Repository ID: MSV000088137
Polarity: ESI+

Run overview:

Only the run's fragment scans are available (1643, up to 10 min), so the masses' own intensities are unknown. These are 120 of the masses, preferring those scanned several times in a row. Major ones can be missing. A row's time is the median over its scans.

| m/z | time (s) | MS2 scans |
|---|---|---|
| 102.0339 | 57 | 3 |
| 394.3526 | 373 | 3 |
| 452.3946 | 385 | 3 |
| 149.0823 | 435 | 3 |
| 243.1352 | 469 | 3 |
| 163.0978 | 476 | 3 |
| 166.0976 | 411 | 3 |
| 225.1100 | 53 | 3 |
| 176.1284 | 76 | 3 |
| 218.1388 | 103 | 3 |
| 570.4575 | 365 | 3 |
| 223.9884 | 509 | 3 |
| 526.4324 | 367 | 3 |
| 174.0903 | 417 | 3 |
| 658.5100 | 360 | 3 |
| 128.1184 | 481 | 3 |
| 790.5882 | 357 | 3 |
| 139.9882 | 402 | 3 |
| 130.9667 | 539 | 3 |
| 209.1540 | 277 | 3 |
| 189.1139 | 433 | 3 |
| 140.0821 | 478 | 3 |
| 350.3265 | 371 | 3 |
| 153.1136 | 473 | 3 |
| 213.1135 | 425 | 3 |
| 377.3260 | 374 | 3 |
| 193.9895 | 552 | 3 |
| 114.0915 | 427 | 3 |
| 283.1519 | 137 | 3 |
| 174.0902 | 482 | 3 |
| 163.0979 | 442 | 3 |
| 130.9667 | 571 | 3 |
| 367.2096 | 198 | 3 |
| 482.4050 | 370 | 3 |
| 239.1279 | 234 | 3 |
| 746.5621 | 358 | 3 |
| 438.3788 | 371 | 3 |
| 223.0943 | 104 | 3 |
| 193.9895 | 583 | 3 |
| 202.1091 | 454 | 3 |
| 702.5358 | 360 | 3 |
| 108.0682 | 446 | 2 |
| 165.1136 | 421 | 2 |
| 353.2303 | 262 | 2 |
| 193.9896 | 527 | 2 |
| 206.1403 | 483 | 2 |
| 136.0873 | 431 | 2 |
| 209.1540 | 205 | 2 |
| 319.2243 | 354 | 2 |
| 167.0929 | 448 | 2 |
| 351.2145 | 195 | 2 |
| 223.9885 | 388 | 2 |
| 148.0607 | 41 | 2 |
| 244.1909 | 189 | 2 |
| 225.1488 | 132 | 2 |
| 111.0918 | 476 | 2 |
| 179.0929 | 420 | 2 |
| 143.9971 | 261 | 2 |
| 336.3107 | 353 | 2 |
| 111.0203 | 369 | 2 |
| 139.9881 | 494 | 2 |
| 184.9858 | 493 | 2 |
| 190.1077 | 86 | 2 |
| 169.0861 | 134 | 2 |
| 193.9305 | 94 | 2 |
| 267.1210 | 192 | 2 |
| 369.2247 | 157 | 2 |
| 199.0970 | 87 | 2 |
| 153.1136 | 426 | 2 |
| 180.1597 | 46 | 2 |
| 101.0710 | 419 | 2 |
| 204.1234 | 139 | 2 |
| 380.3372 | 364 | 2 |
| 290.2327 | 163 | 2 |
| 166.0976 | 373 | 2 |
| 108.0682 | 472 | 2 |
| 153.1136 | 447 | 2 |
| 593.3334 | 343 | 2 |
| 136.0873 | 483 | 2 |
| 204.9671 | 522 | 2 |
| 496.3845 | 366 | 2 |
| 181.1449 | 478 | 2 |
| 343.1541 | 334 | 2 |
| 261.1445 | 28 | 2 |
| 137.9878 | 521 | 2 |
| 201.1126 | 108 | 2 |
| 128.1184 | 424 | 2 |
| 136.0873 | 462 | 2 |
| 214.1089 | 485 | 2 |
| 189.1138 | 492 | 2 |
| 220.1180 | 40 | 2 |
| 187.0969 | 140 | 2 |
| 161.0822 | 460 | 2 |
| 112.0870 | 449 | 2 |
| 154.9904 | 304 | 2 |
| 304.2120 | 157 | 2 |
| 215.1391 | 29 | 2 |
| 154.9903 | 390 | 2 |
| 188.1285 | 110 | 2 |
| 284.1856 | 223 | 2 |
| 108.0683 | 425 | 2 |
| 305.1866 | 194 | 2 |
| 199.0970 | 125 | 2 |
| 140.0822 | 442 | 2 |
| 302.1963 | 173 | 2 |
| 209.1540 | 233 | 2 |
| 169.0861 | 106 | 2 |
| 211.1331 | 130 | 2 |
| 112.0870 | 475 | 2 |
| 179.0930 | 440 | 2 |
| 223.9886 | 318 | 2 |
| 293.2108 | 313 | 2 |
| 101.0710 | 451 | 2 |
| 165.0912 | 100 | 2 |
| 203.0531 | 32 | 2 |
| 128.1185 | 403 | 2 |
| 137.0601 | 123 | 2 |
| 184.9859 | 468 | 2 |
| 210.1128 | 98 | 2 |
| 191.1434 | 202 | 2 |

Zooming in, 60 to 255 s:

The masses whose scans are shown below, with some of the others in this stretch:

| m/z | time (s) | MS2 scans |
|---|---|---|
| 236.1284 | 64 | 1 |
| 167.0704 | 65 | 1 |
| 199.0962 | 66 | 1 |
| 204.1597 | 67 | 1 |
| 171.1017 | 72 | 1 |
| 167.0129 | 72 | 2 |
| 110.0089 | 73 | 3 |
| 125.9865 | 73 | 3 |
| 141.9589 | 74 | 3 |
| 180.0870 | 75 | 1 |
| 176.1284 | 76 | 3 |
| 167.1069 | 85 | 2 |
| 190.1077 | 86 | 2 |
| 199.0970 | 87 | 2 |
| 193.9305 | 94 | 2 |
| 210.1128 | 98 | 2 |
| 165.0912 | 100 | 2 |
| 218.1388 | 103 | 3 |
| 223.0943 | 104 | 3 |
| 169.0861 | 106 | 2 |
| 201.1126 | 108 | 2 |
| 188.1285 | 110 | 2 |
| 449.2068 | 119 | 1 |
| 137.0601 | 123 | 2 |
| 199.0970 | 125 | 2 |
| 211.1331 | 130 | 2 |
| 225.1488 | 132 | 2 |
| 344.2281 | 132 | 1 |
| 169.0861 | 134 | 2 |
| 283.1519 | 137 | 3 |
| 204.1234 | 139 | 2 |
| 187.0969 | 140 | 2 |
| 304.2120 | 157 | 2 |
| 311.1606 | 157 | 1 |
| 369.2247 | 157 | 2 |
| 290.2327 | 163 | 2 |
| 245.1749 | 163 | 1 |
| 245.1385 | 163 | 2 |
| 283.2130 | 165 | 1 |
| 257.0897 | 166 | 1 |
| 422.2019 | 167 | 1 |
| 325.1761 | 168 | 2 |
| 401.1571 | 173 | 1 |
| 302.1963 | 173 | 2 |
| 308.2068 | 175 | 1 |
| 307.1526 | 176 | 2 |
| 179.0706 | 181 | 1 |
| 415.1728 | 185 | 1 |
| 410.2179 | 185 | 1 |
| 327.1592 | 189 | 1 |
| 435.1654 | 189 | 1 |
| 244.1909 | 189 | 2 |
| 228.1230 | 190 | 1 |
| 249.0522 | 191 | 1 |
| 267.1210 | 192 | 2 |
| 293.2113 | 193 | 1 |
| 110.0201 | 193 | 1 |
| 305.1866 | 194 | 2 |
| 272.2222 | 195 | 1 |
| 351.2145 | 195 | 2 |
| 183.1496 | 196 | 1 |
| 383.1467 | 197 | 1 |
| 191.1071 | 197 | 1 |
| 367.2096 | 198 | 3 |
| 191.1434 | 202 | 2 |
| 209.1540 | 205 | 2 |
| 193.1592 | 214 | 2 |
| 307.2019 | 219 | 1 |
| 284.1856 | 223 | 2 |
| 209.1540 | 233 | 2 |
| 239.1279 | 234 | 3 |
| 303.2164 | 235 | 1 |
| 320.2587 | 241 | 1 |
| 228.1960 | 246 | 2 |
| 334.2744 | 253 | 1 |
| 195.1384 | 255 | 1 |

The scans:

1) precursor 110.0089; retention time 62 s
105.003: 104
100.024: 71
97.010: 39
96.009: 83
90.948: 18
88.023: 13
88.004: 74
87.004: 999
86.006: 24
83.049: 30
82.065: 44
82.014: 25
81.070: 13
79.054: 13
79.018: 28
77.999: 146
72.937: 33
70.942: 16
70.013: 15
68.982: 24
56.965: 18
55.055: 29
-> Likely magnesium adduct ion: MgC3H4NO2+.

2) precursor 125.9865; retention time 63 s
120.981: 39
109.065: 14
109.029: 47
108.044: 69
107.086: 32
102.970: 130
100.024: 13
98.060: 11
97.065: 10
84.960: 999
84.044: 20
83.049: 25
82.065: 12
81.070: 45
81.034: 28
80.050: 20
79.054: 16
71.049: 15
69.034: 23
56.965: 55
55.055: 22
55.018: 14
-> Likely calcium adduct ion: CaC3H4NO2+.

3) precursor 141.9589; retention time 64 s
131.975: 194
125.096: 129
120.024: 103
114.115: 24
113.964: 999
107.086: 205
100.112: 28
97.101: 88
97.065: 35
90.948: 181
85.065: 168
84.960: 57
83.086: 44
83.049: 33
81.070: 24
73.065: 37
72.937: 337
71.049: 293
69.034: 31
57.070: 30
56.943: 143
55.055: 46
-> Likely iron adduct ion: FeC3H4NO2+.

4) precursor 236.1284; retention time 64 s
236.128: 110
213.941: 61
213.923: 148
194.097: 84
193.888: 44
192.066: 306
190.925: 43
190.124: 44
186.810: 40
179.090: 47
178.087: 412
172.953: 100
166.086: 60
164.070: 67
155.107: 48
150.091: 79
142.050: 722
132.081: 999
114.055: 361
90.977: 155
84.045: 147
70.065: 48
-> Fragment formulas: 142.050 C6H8NO3+, 132.081 C9H10N+. Tentatively 2-(3-oxobutylamino)-3-phenylpropanoic acid, CC(=O)CCNC(Cc1ccccc1)C(=O)O (C13H17NO3, [M+H]+).
Possible structures for C13H17NO3 [M+H]+ (probability): 53% 2-(3-oxobutylamino)-3-phenylpropanoic acid, CC(=O)CCNC(Cc1ccccc1)C(=O)O; 47% not listed

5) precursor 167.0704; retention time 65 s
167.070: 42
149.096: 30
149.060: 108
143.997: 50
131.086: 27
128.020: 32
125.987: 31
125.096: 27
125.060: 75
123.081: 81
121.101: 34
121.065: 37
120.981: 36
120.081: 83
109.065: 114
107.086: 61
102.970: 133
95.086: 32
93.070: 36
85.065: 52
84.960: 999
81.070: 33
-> Losses from the precursor: H2O to 149.060. Fragments: 149.060 C9H9O2+, 125.060 C7H9O2+, 123.081 C8H11O+, 109.065 C7H9O+. Likely formula C9H10O3 ([M+H]+, ion C9H11O3+). Some main peaks are unassigned, so the spectrum may be mixed.

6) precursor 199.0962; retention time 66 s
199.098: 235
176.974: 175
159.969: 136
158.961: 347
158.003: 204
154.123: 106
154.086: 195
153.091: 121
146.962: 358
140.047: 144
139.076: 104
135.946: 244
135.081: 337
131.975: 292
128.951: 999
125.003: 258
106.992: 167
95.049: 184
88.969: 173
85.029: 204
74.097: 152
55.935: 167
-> Losses from the precursor: CH2O2 to 153.091, C2H4O2 to 139.076, CH2O2 + H2O to 135.081. Ion formula C10H15O4+; adduct and structure open. A better scan would help confirm this. Some main peaks are unassigned, so the spectrum may be mixed.

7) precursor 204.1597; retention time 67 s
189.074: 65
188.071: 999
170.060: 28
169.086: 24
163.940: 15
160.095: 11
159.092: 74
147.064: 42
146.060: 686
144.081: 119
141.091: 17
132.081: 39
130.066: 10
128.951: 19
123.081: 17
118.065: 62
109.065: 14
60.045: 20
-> Ion formula C10H22NO3+; adduct and structure open. A better scan would help confirm this. Some main peaks are unassigned, so the spectrum may be mixed.

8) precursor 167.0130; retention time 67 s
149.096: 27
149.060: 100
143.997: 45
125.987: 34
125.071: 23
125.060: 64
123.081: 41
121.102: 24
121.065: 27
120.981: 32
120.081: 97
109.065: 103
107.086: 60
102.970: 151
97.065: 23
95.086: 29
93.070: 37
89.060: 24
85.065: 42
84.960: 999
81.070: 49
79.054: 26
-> Likely calcium adduct ion: CaC5H7N2O2+.

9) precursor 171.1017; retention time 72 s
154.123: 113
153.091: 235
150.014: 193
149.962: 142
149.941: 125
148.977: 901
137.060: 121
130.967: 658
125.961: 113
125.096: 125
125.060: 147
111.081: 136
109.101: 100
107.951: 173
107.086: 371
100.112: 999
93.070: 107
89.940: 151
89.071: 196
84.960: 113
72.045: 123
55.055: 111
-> Losses from the precursor: H2O to 153.091, C2H6O to 125.060, C2H4O2 to 111.081, CH2O2 + H2O to 107.086. Ion formula C9H15O3+; adduct and structure open. A better scan would help confirm this. Some main peaks are unassigned, so the spectrum may be mixed.

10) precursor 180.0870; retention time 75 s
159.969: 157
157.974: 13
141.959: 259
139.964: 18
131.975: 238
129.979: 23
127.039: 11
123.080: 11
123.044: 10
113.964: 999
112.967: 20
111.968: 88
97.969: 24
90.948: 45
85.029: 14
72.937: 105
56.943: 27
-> Reads as inorganic or metal-containing ion.

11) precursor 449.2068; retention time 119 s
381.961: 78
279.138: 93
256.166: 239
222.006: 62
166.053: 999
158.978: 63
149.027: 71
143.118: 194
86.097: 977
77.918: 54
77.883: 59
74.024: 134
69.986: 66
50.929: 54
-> Peaks explained: 279.138 C11H23N2O4S+, 256.166 C12H22N3O3+, 166.053 C5H12NO3S+, 143.118 C7H15N2O+, 86.097 C5H12N+, 74.024 C2H4NO2+. Likely formula C18H32N4O7S ([M+H]+, ion C18H33N4O7S+).
Possible structures for C18H32N4O7S [M+H]+ (probability): 6% CC(=O)NC(C)C(=O)NCC(=O)NC(CC(C)C)C(=O)NC(CCS(C)=O)C(=O)O (in silico); 4% CCC(C)C(NC(=O)CNC(=O)C(C)NC(C)=O)C(=O)NC(CCS(C)=O)C(=O)O (in silico); 90% not listed

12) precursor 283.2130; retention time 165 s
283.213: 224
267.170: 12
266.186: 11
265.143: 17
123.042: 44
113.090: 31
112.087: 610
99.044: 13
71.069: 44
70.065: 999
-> Peaks explained: 112.087 C5H10N3+, 70.065 C4H8N+. Formula C14H26N4O2 ([M+H]+), rings plus double bonds: 4. No structure assigned.

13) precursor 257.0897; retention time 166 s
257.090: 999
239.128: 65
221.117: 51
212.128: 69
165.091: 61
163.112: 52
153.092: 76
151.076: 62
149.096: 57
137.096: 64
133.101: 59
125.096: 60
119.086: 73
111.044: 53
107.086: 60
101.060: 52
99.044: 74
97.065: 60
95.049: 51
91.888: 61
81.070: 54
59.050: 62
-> Ion formula C12H14N2NaO3+; adduct and structure open. This ion alone may not settle the call.

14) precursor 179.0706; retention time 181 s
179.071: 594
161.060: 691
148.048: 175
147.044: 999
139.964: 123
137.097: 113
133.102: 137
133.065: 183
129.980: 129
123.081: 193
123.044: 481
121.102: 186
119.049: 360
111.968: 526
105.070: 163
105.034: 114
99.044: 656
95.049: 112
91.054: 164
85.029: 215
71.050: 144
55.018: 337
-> Fragments: 161.060 C10H9O2+, 147.044 C9H7O2+, 123.044 C7H7O2+, 119.049 C8H7O+, 99.044 C5H7O2+, 55.018 C3H3O+. Ion formula C10H11O3+; adduct and structure open.

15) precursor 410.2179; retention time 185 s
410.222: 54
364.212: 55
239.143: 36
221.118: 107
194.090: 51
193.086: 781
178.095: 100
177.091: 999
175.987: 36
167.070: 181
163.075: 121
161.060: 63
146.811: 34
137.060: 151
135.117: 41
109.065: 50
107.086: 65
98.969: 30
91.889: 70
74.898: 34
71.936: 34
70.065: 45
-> Fragments: 193.086 C11H13O3+, 177.091 C11H13O2+, 167.070 C9H11O3+. Likely formula C21H28O7 ([M+NH4]+, ion C21H32NO7+).

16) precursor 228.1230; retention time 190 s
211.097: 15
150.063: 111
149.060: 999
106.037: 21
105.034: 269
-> Assigned product ions: 149.060 C9H9O2+, 105.034 C7H5O+. [M+NH4]+ of C11H14O4, probably 2-(2-Hydroxyethoxy)ethyl benzoate, O=C(OCCOCCO)c1ccccc1.
Possible structures for C11H14O4 [M+NH4]+ (probability): 82% 2-(2-Hydroxyethoxy)ethyl benzoate, O=C(OCCOCCO)c1ccccc1; 18% not listed

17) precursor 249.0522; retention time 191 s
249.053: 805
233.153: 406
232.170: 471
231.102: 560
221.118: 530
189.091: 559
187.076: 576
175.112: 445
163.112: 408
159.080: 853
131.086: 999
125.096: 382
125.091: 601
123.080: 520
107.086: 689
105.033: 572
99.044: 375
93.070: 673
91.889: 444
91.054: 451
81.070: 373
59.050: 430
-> Elutes with scan 16, and together they fit one molecule, C11H14O4, as [M+NH4]+ there and [M+K]+ here. That would make the ion C11H14KO4+.

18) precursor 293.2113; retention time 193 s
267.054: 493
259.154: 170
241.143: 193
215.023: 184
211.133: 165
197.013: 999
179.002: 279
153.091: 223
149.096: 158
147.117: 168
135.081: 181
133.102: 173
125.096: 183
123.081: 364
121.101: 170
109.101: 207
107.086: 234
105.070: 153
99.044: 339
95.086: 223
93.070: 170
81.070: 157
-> Assigned product ions: 153.091 C9H13O2+, 123.081 C8H11O+, 107.086 C8H11+, 99.044 C5H7O2+. Ion formula probably C18H29O3+.

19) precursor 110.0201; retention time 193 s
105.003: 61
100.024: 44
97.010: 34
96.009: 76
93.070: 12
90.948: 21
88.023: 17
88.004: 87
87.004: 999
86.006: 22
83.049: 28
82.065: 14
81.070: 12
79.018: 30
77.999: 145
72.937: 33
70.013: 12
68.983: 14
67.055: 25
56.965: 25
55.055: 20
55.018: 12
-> Reads as inorganic or metal-containing ion. A better scan would help confirm this.

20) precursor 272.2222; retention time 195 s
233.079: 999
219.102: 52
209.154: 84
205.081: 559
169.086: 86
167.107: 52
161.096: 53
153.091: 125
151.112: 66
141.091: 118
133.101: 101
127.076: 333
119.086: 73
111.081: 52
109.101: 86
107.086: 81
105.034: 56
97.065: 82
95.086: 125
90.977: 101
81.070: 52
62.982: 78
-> Ion formula C15H30NO3+; adduct and structure open. A better scan would help confirm this. Some main peaks are unassigned, so the spectrum may be mixed.

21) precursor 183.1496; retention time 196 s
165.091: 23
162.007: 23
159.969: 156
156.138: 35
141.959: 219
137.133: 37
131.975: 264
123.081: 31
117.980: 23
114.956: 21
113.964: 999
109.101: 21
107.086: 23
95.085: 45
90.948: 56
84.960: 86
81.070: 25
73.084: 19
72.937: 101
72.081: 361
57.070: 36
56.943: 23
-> Fragments: 95.085 C7H11+, 72.081 C4H10N+. Likely formula C10H18N2O ([M+H]+, ion C10H19N2O+). Some main peaks are unassigned, so the spectrum may be mixed.

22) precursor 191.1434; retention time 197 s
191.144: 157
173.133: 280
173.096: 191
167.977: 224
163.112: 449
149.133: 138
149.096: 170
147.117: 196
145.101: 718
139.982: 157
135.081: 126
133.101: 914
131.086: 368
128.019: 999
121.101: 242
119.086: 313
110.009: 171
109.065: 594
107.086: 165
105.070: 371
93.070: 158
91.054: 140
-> Losses from the precursor: H2O to 173.133, C2H4 to 163.112, C3H6 to 149.096, C2H6O to 145.101. Assigned product ions: 145.101 C11H13+, 133.101 C10H13+, 109.065 C7H9O+. Ion formula C13H19O+; adduct and structure open.

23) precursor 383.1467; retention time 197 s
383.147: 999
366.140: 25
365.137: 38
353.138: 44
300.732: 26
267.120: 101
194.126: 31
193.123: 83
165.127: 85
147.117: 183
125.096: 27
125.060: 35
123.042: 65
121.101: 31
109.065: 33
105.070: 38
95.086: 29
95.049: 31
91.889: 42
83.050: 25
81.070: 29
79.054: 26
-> Losses from the precursor: H2O to 365.137, CH2O to 353.138. Peaks explained: 267.120 C12H20NaO5+, 165.127 C11H17O+, 147.117 C11H15+. Ion formula probably C20H24NaO6+.
Possible structures for C20H24O6 [M+Na]+ (probability): 35% Triptolide, CC(C)C12OC1C1OC13C1(C)CCC4=C(COC4=O)C1CC1OC13C2O; 65% not listed

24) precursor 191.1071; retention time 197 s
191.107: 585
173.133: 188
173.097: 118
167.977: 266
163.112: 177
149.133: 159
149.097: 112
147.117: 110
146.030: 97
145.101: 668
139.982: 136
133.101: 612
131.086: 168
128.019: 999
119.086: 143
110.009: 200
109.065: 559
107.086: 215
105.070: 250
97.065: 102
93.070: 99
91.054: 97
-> Losses from the precursor: H2O to 173.097, CO to 163.112, CH2O2 to 145.101, C2H4O2 to 131.086. Assigned product ions: 145.101 C11H13+, 133.101 C10H13+, 109.065 C7H9O+, 105.070 C8H9+. Ion formula C12H15O2+; adduct and structure open. Possibly formed in the source.

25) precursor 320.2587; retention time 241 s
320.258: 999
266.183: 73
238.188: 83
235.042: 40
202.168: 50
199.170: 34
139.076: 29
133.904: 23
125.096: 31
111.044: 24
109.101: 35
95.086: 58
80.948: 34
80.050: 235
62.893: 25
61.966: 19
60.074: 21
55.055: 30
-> Fragments: 199.170 C12H23O2+, 109.101 C8H13+, 95.086 C7H11+, 80.050 C5H6N+. Ion formula C20H34NO2+; adduct and structure open.
Possible structures for C20H34NO2 [M]+ (probability): 16% pyridin-1-ium-1-ylmethyl tetradecanoate, CCCCCCCCCCCCCC(=O)OC[n+]1ccccc1; 84% not listed

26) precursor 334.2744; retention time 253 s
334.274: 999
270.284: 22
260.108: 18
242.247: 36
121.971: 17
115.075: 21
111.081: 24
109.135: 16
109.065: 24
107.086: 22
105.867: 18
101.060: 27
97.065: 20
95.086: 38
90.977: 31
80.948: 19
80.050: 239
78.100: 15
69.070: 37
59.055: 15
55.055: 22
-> Peaks explained: 95.086 C7H11+, 80.050 C5H6N+, 69.070 C5H9+. Ion formula C21H36NO2+; adduct and structure open.

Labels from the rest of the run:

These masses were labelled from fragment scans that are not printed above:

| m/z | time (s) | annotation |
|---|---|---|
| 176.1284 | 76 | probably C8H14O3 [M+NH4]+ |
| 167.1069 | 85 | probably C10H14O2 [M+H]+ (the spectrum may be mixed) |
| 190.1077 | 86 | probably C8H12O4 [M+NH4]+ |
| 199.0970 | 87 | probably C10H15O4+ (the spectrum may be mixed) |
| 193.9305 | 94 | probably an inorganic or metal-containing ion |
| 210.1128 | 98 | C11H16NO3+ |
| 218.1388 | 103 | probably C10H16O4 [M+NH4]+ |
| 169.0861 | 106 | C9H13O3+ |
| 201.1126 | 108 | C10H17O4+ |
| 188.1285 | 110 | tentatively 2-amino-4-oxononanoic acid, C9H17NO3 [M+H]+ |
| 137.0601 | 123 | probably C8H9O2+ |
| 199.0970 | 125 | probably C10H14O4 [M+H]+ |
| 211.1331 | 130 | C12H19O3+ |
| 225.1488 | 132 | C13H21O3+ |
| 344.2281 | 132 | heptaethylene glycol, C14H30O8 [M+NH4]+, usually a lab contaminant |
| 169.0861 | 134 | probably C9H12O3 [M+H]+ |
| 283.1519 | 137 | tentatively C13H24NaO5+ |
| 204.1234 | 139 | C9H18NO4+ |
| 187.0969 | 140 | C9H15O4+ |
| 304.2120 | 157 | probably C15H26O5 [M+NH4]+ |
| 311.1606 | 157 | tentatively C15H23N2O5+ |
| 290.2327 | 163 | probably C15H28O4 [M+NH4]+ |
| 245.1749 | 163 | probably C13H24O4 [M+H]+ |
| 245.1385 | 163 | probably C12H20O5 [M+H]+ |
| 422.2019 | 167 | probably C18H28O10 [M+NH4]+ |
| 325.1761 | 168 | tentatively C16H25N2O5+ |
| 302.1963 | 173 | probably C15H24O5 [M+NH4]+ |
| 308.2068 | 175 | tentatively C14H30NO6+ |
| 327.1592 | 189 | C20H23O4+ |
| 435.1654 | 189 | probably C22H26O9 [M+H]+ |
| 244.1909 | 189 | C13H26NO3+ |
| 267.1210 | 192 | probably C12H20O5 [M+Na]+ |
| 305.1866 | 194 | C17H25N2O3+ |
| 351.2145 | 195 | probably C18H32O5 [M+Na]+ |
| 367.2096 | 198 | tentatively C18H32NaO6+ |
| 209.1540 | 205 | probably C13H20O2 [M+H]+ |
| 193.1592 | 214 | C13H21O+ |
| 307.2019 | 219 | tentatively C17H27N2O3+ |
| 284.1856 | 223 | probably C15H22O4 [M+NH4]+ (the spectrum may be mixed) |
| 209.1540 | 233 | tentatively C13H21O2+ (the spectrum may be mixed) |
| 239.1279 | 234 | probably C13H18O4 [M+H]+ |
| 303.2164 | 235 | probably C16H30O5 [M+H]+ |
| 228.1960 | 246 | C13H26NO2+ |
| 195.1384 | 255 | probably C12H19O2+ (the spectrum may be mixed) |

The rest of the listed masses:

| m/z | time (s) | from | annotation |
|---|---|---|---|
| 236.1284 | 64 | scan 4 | tentatively 2-(3-oxobutylamino)-3-phenylpropanoic acid, C13H17NO3 [M+H]+ |
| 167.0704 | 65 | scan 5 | probably C9H10O3 [M+H]+ (the spectrum may be mixed) |
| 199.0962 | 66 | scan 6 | probably C10H15O4+ (the spectrum may be mixed) |
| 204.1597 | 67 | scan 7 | probably C10H22NO3+ (the spectrum may be mixed) |
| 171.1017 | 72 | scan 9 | probably C9H15O3+ (the spectrum may be mixed) |
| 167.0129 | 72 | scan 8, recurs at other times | probably a calcium adduct ion (perhaps background, or a peak's tail) |
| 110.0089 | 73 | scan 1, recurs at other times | probably a magnesium adduct ion (perhaps background, or a peak's tail) |
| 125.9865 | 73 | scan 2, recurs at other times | probably a calcium adduct ion (perhaps background, or a peak's tail) |
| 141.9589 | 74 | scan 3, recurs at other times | probably an iron adduct ion (perhaps background, or a peak's tail) |
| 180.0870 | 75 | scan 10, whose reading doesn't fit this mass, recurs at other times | unlabelled (perhaps background, or a peak's tail) |
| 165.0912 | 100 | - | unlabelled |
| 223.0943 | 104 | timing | probably [M+Na]+ of the molecule that gives 218.1388 (C10H16O4) |
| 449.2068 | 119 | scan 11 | probably C18H32N4O7S [M+H]+ |
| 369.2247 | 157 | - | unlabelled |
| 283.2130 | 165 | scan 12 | probably C14H26N4O2 [M+H]+ |
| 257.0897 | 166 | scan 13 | probably C12H14N2NaO3+ |
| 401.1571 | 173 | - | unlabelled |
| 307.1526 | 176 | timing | probably [M+Na]+ of the molecule that gives 302.1963 (C15H24O5) |
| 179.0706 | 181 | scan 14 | C10H11O3+ |
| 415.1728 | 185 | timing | probably [M+Na]+ of the molecule that gives 410.2179 (C21H28O7) |
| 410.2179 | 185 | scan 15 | probably C21H28O7 [M+NH4]+ |
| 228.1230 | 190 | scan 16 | likely 2-(2-Hydroxyethoxy)ethyl benzoate, C11H14O4 [M+NH4]+, usually a lab contaminant |
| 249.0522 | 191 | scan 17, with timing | probably [M+K]+ of the molecule that gives 228.1230 (likely 2-(2-Hydroxyethoxy)ethyl benzoate), usually a lab contaminant |
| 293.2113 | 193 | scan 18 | tentatively C18H29O3+ |
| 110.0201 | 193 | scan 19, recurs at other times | probably an inorganic or metal-containing ion (perhaps background, or a peak's tail) |
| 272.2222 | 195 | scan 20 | probably C15H30NO3+ (the spectrum may be mixed) |
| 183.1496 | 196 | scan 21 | probably C10H18N2O [M+H]+ (the spectrum may be mixed) |
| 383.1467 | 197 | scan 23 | tentatively C20H24NaO6+ |
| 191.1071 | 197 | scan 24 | C12H15O2+ |
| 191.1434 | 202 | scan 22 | C13H19O+ |
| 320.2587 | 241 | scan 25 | C20H34NO2+ |
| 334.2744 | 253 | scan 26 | C21H36NO2+ |

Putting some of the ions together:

- At 103 s, 2 masses probably come from one molecule, C10H16O4: 218.1388 [M+NH4]+ and 223.0943 [M+Na]+.
- At 173 s, 2 masses probably come from one molecule, C15H24O5: 302.1963 [M+NH4]+ and 307.1526 [M+Na]+.
- At 185 s, 2 masses probably come from one molecule, C21H28O7: 410.2179 [M+NH4]+ and 415.1728 [M+Na]+.
- At 190 s, 2 masses probably come from one molecule, likely 2-(2-Hydroxyethoxy)ethyl benzoate (C11H14O4), usually a lab contaminant: 228.1230 [M+NH4]+ and 249.0522 [M+K]+.